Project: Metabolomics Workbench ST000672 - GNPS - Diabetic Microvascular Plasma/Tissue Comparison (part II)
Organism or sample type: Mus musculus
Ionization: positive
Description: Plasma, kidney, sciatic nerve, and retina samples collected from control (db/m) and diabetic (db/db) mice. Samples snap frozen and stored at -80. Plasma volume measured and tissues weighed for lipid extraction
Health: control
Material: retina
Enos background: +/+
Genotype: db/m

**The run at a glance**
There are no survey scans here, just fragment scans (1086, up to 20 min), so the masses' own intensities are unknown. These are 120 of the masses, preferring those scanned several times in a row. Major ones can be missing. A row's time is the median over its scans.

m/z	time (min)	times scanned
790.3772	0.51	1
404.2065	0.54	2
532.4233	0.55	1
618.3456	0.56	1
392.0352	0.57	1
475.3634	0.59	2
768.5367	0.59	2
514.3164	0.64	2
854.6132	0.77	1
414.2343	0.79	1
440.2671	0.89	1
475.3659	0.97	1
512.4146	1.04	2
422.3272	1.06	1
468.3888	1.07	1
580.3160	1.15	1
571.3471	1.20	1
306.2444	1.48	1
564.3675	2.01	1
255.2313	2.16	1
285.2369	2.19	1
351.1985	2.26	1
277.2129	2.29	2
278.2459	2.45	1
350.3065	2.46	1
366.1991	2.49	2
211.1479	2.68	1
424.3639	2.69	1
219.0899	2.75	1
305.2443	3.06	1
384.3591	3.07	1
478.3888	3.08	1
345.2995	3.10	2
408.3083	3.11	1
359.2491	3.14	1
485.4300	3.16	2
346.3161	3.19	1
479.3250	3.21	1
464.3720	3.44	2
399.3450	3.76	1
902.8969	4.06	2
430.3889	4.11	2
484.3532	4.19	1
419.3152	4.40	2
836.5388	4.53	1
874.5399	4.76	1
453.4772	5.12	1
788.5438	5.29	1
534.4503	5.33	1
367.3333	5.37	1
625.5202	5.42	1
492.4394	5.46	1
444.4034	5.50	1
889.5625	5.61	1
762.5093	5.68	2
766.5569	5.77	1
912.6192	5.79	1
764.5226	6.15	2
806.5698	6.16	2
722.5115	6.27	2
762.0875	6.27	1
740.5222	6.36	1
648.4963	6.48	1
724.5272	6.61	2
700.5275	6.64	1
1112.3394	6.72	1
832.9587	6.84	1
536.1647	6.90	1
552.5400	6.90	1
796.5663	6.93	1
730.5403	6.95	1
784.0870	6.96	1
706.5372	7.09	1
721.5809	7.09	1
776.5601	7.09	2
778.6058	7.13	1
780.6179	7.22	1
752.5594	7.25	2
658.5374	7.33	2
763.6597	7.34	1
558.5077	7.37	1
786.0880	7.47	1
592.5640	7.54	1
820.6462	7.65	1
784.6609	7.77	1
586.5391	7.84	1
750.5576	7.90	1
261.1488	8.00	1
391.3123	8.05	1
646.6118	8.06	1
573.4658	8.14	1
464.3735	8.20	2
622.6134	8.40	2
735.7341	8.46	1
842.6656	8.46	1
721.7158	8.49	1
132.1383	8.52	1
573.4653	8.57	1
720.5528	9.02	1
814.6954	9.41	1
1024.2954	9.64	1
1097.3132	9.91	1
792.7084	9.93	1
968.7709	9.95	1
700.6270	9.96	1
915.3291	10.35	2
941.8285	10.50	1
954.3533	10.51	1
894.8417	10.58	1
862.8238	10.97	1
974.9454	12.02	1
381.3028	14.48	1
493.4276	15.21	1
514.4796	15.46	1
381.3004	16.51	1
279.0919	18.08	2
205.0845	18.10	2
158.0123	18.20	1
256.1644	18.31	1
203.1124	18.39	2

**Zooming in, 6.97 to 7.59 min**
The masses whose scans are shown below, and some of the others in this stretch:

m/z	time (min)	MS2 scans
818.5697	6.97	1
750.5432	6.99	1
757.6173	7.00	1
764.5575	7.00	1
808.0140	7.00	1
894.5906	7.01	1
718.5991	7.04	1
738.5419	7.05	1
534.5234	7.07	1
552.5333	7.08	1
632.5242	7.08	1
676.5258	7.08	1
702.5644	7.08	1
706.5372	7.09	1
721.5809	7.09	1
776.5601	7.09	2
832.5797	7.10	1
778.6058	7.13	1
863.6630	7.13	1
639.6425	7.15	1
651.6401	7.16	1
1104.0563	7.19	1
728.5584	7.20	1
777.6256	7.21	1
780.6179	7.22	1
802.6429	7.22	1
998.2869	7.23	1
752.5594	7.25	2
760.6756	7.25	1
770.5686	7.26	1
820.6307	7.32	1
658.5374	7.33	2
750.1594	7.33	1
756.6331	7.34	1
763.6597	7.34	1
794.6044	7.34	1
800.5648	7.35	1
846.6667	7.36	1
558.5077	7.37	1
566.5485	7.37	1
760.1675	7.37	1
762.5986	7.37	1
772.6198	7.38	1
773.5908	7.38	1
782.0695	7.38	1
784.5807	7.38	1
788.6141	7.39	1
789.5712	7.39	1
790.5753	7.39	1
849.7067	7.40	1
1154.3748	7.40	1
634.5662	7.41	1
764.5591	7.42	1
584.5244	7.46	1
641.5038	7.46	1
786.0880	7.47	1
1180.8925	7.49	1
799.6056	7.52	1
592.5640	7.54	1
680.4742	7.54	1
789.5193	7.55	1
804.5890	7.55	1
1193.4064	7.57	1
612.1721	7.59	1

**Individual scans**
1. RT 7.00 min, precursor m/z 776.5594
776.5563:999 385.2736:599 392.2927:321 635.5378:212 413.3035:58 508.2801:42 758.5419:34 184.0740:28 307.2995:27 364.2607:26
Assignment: Tentatively the lipid PE O-40:7 (C45H78NO7P, [M+H]+).
Assigned peaks:
  m/z 184.0740 C5H15NO4P+
  m/z 307.2995 C21H39O+
  m/z 364.2607 C18H39NO4P+
  m/z 508.2801 C27H43NO6P+
  m/z 776.5563 C45H79NO7P+ precursor

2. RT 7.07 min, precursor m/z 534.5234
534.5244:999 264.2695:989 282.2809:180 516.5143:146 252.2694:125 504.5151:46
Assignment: Ion formula C35H68NO2+; adduct and structure open.
Assigned peaks:
  m/z 252.2694 C17H34N+
  m/z 264.2695 C18H34N+
  m/z 282.2809 C18H36NO+
  m/z 504.5151 C34H66NO+
  m/z 516.5143 C35H66NO+
  m/z 534.5244 C35H68NO2+ precursor

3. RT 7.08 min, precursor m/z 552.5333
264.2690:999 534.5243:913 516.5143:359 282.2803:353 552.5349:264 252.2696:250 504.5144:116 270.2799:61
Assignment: [M+H]+ of Cer 18:1;O2/17:0, C35H69NO3 (rule-based lipid annotation).
Assigned peaks:
  m/z 252.2696 C17H34N+
  m/z 264.2690 C18H34N+
  m/z 270.2799 C17H36NO+
  m/z 282.2803 C18H36NO+
  m/z 504.5144 C34H66NO+
  m/z 516.5143 C35H66NO+
  m/z 534.5243 C35H68NO2+
  m/z 552.5349 C35H70NO3+ precursor

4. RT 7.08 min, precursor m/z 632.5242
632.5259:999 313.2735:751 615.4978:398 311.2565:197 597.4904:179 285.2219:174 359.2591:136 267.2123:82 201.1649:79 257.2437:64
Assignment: Fragments are those of a diacylglycerol. Mass fits DG 16:0_20:5, C39H66O5, as [M+NH4]+. Double-bond positions are not determined.
Assigned peaks:
  m/z 201.1649 C15H21+
  m/z 267.2123 C20H27+
  m/z 285.2219 C20H29O+
  m/z 311.2565 C19H35O3+
  m/z 313.2735 C19H37O3+
  m/z 359.2591 C23H35O3+
  m/z 597.4904 C39H65O4+
  m/z 615.4978 C39H67O5+
  m/z 632.5259 C39H70NO5+ precursor

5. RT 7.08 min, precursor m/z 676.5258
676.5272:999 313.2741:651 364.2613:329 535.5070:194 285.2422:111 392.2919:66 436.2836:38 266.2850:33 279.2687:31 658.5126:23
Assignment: Level 3: C37H74NO7P | [M+H]+ | PE O-32:1 or isomer.
Assigned peaks:
  m/z 266.2850 C18H36N+
  m/z 285.2422 C17H33O3+
  m/z 313.2741 C19H37O3+
  m/z 392.2919 C20H43NO4P+
  m/z 676.5272 C37H75NO7P+ precursor

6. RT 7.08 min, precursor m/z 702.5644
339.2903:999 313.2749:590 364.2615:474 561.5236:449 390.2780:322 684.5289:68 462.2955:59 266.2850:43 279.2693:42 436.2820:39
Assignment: Formula candidates: C43H76NO6+ 0.56. If right, neutral C43H72O6, [M+NH4]+. Assuming C43H76NO6+: peaks explained: 561.5236 C37H69O3+, 339.2903 C21H39O3+, 313.2749 C19H37O3+, 279.2693 C19H35O+, 266.2850 C18H36N+. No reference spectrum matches.

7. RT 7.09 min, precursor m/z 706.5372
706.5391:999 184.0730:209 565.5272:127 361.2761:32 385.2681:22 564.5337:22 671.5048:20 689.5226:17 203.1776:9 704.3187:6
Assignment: Level 3: PC 30:0 | C38H76NO8P | [M+H]+.
Assigned peaks:
  m/z 184.0730 C5H15NO4P+
  m/z 361.2761 C23H37O3+
  m/z 564.5337 C36H70NO3+
  m/z 671.5048 C38H72O7P+
  m/z 706.5391 C38H77NO8P+ precursor

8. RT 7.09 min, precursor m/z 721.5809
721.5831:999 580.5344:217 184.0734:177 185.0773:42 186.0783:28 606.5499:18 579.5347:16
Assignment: Formula candidates: C39H82N2O7P+ 0.12. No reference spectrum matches.

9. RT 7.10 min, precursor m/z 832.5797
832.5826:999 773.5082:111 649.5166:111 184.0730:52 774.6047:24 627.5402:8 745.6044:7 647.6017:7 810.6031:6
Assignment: C46H84NNaO8P+; most likely C46H84NO8P as [M+Na]+. No structure assigned.
Assigned peaks:
  m/z 773.5082 C43H75NaO8P+
  m/z 832.5826 C46H84NNaO8P+ precursor

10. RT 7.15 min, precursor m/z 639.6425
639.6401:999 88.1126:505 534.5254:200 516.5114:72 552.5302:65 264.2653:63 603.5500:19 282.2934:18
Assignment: Fragments with one fitting formula: 88.1126 C5H14N+. Formula candidates: C40H83N2O3+ 0.10. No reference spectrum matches.

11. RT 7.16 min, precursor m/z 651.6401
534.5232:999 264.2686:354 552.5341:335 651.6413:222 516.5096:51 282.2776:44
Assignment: [M+NH4]+ of Cer 41:2;O2, C41H79NO3.
Assigned peaks:
  m/z 264.2686 C18H34N+
  m/z 282.2776 C18H36NO+
  m/z 534.5232 C35H68NO2+
  m/z 552.5341 C35H70NO3+
  m/z 651.6413 C41H83N2O3+ precursor

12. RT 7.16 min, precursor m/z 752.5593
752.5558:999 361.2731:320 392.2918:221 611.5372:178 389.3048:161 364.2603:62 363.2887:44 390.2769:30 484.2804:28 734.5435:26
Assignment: [M+H]+ of PE O-38:5, C43H78NO7P.
Assigned peaks:
  m/z 361.2731 C23H37O3+
  m/z 363.2887 C23H39O3+
  m/z 364.2603 C18H39NO4P+
  m/z 389.3048 C25H41O3+
  m/z 392.2918 C20H43NO4P+
  m/z 484.2804 C25H43NO6P+
  m/z 611.5372 C41H71O3+
  m/z 734.5435 C43H77NO6P+
  m/z 752.5558 C43H79NO7P+ precursor

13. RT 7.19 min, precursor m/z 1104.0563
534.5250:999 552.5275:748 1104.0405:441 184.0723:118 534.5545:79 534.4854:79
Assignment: Ion formula probably C70H139N2O6+. This scan alone may not settle the call. Some main peaks are unassigned, so the spectrum may be mixed.

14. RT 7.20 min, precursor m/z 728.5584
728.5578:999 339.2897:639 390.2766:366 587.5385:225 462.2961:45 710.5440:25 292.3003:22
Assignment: C41H79NO7P+; most likely C41H78NO7P as [M+H]+. No structure assigned.
Assigned peaks:
  m/z 339.2897 C21H39O3+
  m/z 462.2961 C23H45NO6P+
  m/z 587.5385 C39H71O3+
  m/z 728.5578 C41H79NO7P+ precursor

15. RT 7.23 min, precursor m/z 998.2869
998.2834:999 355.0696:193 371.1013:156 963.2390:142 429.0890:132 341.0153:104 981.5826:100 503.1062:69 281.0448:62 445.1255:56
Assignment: Reads as siloxane background ion.

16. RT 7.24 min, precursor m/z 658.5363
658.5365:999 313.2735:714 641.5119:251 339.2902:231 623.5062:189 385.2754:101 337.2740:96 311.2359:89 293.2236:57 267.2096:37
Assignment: diacylglycerol; DG 16:0_22:6; C41H68O5; [M+NH4]+.
Assigned peaks:
  m/z 267.2096 C20H27+
  m/z 311.2359 C22H31O+
  m/z 313.2735 C19H37O3+
  m/z 337.2740 C21H37O3+
  m/z 339.2902 C21H39O3+
  m/z 385.2754 C25H37O3+
  m/z 623.5062 C41H67O4+
  m/z 641.5119 C41H69O5+
  m/z 658.5365 C41H72NO5+ precursor

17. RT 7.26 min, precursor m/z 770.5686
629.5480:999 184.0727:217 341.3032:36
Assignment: Ion formula C43H81NO8P+; adduct and structure open. Likely class: Glycerophospholipids.
Assigned peaks:
  m/z 184.0727 C5H15NO4P+
  m/z 629.5480 C41H73O4+

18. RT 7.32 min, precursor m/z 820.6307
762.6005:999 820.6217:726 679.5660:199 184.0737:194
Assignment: Tentatively the lipid HexCer 40:2;O3 (C46H87NO9, [M+Na]+). This ion alone may not settle the call.

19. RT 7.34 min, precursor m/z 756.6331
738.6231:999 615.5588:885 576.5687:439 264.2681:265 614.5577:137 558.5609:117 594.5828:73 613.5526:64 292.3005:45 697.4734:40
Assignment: C44H86NO8+; most likely C44H85NO8 as [M+H]+. No structure assigned.
Assigned peaks:
  m/z 264.2681 C18H34N+
  m/z 292.3005 C20H38N+
  m/z 558.5609 C38H72NO+
  m/z 576.5687 C38H74NO2+
  m/z 594.5828 C38H76NO3+
  m/z 613.5526 C41H73O3+
  m/z 615.5588 C37H75O6+
  m/z 738.6231 C44H84NO7+

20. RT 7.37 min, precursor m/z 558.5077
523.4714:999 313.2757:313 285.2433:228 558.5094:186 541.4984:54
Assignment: [M+NH4]+ of DG 14:0_16:0, C33H64O5 (rule-based lipid annotation).
Assigned peaks:
  m/z 285.2433 C17H33O3+
  m/z 313.2757 C19H37O3+
  m/z 523.4714 C33H63O4+
  m/z 558.5094 C33H68NO5+ precursor

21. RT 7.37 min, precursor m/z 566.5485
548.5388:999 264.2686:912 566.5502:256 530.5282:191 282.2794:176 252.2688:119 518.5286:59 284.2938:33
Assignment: Cer 18:1;O2/18:0, C36H71NO3, [M+H]+; ceramide by its class-specific fragments.
Assigned peaks:
  m/z 252.2688 C17H34N+
  m/z 264.2686 C18H34N+
  m/z 282.2794 C18H36NO+
  m/z 518.5286 C35H68NO+
  m/z 530.5282 C36H68NO+
  m/z 548.5388 C36H70NO2+
  m/z 566.5502 C36H72NO3+ precursor

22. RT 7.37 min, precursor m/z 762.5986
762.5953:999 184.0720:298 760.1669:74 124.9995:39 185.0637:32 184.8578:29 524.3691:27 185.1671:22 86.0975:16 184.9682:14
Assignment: Fragments are those of a phosphatidylcholine. Mass fits PC 34:0, C42H84NO8P, as [M+H]+.
Assigned peaks:
  m/z 86.0975 C5H12N+
  m/z 124.9995 C2H6O4P+
  m/z 524.3691 C26H55NO7P+
  m/z 762.5953 C42H85NO8P+ precursor

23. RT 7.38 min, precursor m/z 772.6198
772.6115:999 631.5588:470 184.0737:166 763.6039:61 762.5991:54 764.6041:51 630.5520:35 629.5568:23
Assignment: No formula scored well. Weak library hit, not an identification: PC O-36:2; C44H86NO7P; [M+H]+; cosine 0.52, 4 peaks.

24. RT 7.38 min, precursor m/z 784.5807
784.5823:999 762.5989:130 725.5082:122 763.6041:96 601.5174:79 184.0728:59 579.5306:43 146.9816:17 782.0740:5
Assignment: Elutes with scan 22, and the two masses fit one molecule, C42H84NO8P, as [M+H]+ there and [M+Na]+ here. The ion is then C42H84NNaO8P+.
Assigned peaks:
  m/z 146.9816 C2H5NaO4P+
  m/z 725.5082 C39H75NaO8P+
  m/z 784.5823 C42H84NNaO8P+ precursor

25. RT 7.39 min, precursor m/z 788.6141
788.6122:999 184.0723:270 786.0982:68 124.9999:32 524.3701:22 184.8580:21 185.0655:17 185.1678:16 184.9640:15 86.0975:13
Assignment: Lipid: PC 36:1 (C44H86NO8P, [M+H]+).
Assigned peaks:
  m/z 86.0975 C5H12N+
  m/z 124.9999 C2H6O4P+
  m/z 184.0723 C5H15NO4P+
  m/z 524.3701 C26H55NO7P+
  m/z 788.6122 C44H87NO8P+ precursor

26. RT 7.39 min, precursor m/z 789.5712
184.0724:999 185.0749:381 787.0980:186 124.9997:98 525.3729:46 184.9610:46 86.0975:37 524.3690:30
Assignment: Ion formula probably C42H82N2O9P+.
Assigned peaks:
  m/z 124.9997 C2H6O4P+
  m/z 184.0724 C5H15NO4P+

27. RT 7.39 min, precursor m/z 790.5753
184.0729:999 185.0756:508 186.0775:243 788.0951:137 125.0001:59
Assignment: ether phosphatidylcholine; PC O-38:7; C46H80NO7P; [M+H]+.
Assigned peaks:
  m/z 125.0001 C2H6O4P+
  m/z 184.0729 C5H15NO4P+

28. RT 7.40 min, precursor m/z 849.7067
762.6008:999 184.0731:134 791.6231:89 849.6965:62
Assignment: Ion formula C47H98N2O8P+; adduct and structure open.
Assigned peaks:
  m/z 184.0731 C5H15NO4P+
  m/z 762.6008 C42H85NO8P+
  m/z 791.6231 C43H88N2O8P+
  m/z 849.6965 C47H98N2O8P+ precursor

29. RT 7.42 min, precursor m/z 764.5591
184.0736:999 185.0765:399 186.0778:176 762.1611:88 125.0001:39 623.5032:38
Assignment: [M+H]+ of PC O-36:6, C44H78NO7P (rule-based lipid annotation). Only the total of carbons and double bonds is known.
Assigned peaks:
  m/z 184.0736 C5H15NO4P+

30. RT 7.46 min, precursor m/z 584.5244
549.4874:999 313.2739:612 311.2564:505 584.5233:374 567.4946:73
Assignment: diacylglycerol; DG 16:0_16:1; C35H66O5; [M+NH4]+. Chain lengths come from the fragments; sn-positions and double-bond positions are open.
Assigned peaks:
  m/z 311.2564 C19H35O3+
  m/z 313.2739 C19H37O3+
  m/z 549.4874 C35H65O4+
  m/z 567.4946 C35H67O5+
  m/z 584.5233 C35H70NO5+ precursor

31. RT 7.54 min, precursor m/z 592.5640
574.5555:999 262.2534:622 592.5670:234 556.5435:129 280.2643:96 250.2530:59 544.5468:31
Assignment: Tentatively the lipid Cer 38:2;O2 (C38H73NO3, [M+H]+).
Assigned peaks:
  m/z 250.2530 C17H32N+
  m/z 262.2534 C18H32N+
  m/z 280.2643 C18H34NO+
  m/z 556.5435 C38H70NO+
  m/z 574.5555 C38H72NO2+
  m/z 592.5670 C38H74NO3+ precursor

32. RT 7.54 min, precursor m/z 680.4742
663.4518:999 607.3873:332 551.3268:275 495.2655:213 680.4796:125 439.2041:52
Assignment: [M+NH4]+ of C42H63O4P; probably Tris(2,4-di-tert-butylphenyl)phosphate, CC(C)(C)c1ccc(OP(=O)(Oc2ccc(C(C)(C)C)cc2C(C)(C)C)Oc2ccc(C(C)(C)C)cc2C(C)(C)C)c(C(C)(C)C)c1 or a near isomer. Likely class: Organic phosphoric acids and derivatives.
Assigned peaks:
  m/z 439.2041 C26H32O4P+
  m/z 495.2655 C30H40O4P+
  m/z 551.3268 C34H48O4P+
  m/z 607.3873 C38H56O4P+
  m/z 663.4518 C42H64O4P+
  m/z 680.4796 C42H67NO4P+ precursor
Candidates for C42H63O4P [M+NH4]+, with the chance of each:
  Tris(2,4-di-tert-butylphenyl)phosphate, CC(C)(C)c1ccc(OP(=O)(Oc2ccc(C(C)(C)C)cc2C(C)(C)C)Oc2ccc(C(C)(C)C)cc2C(C)(C)C)c(C(C)(C)C)c1 37%
  tris(3,5-ditert-butylphenyl) phosphate, CC(C)(C)c1cc(OP(=O)(Oc2cc(C(C)(C)C)cc(C(C)(C)C)c2)Oc2cc(C(C)(C)C)cc(C(C)(C)C)c2)cc(C(C)(C)C)c1 4%
  none of these 59%

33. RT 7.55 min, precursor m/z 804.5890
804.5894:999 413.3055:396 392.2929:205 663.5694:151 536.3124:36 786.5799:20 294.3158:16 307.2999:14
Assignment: Tentatively the lipid PE O-42:7 (C47H82NO7P, [M+H]+).
Assigned peaks:
  m/z 294.3158 C20H40N+
  m/z 536.3124 C29H47NO6P+
  m/z 786.5799 C47H81NO6P+
  m/z 804.5894 C47H83NO7P+ precursor

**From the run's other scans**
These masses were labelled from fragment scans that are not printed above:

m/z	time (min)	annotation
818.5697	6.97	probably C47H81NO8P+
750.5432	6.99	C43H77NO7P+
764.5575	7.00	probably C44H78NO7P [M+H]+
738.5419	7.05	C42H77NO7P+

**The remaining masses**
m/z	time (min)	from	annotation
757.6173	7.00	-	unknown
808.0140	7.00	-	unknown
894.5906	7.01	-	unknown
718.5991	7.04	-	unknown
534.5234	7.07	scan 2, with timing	probably [M+H-H2O]+ of the molecule that gives 552.5333 (Cer 18:1;O2/17:0)
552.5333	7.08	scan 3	Cer 18:1;O2/17:0, C35H69NO3 [M+H]+
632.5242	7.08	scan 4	DG 16:0_20:5, C39H66O5 [M+NH4]+
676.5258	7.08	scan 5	tentatively PE O-32:1 or an isomer, C37H74NO7P [M+H]+
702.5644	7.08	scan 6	unknown
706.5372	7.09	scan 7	PC 30:0, C38H76NO8P [M+H]+
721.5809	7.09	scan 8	unknown
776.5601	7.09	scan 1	tentatively PE O-40:7, C45H78NO7P [M+H]+
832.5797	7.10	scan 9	probably C46H84NO8P [M+Na]+
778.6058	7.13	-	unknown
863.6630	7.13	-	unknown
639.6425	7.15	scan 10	unknown
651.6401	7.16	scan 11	Cer 41:2;O2, C41H79NO3 [M+NH4]+
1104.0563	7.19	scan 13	tentatively C70H139N2O6+ (the spectrum may be mixed)
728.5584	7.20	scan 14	probably C41H78NO7P [M+H]+
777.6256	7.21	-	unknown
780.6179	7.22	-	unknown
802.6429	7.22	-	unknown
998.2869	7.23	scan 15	probably a siloxane background ion
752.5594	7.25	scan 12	PE O-38:5, C43H78NO7P [M+H]+
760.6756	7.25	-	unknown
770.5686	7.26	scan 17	C43H81NO8P+
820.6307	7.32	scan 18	tentatively HexCer 40:2;O3, C46H87NO9 [M+Na]+
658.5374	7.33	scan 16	DG 16:0_22:6, C41H68O5 [M+NH4]+
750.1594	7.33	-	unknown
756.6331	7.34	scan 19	probably C44H85NO8 [M+H]+
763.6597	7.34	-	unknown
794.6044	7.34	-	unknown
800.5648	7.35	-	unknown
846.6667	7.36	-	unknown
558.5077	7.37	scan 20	DG 14:0_16:0, C33H64O5 [M+NH4]+
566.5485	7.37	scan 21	Cer 18:1;O2/18:0, C36H71NO3 [M+H]+
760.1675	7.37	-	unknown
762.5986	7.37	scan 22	PC 34:0, C42H84NO8P [M+H]+
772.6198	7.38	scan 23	unknown
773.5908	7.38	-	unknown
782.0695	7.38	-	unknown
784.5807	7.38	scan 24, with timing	probably [M+Na]+ of the molecule that gives 762.5986 (PC 34:0)
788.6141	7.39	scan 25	PC 36:1, C44H86NO8P [M+H]+
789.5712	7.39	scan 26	tentatively C42H82N2O9P+
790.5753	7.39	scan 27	PC O-38:7, C46H80NO7P [M+H]+
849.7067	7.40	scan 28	C47H98N2O8P+
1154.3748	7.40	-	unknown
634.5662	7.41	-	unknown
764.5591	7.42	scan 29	PC O-36:6, C44H78NO7P [M+H]+
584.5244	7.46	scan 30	DG 16:0_16:1, C35H66O5 [M+NH4]+
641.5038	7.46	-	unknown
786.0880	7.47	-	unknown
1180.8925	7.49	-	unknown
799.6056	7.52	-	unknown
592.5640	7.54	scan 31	tentatively Cer 38:2;O2, C38H73NO3 [M+H]+
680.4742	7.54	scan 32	likely Tris(2,4-di-tert-butylphenyl)phosphate or an isomer, C42H63O4P [M+NH4]+, usually a lab contaminant
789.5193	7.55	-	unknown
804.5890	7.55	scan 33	tentatively PE O-42:7, C47H82NO7P [M+H]+
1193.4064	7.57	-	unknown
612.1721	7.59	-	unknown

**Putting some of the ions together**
- At 7.08 min, 2 masses probably come from one molecule, Cer 18:1;O2/17:0 (C35H69NO3): 552.5333 [M+H]+ and 534.5234 [M+H-H2O]+.
- At 7.37 min, 2 masses probably come from one molecule, PC 34:0 (C42H84NO8P): 762.5986 [M+H]+ and 784.5807 [M+Na]+.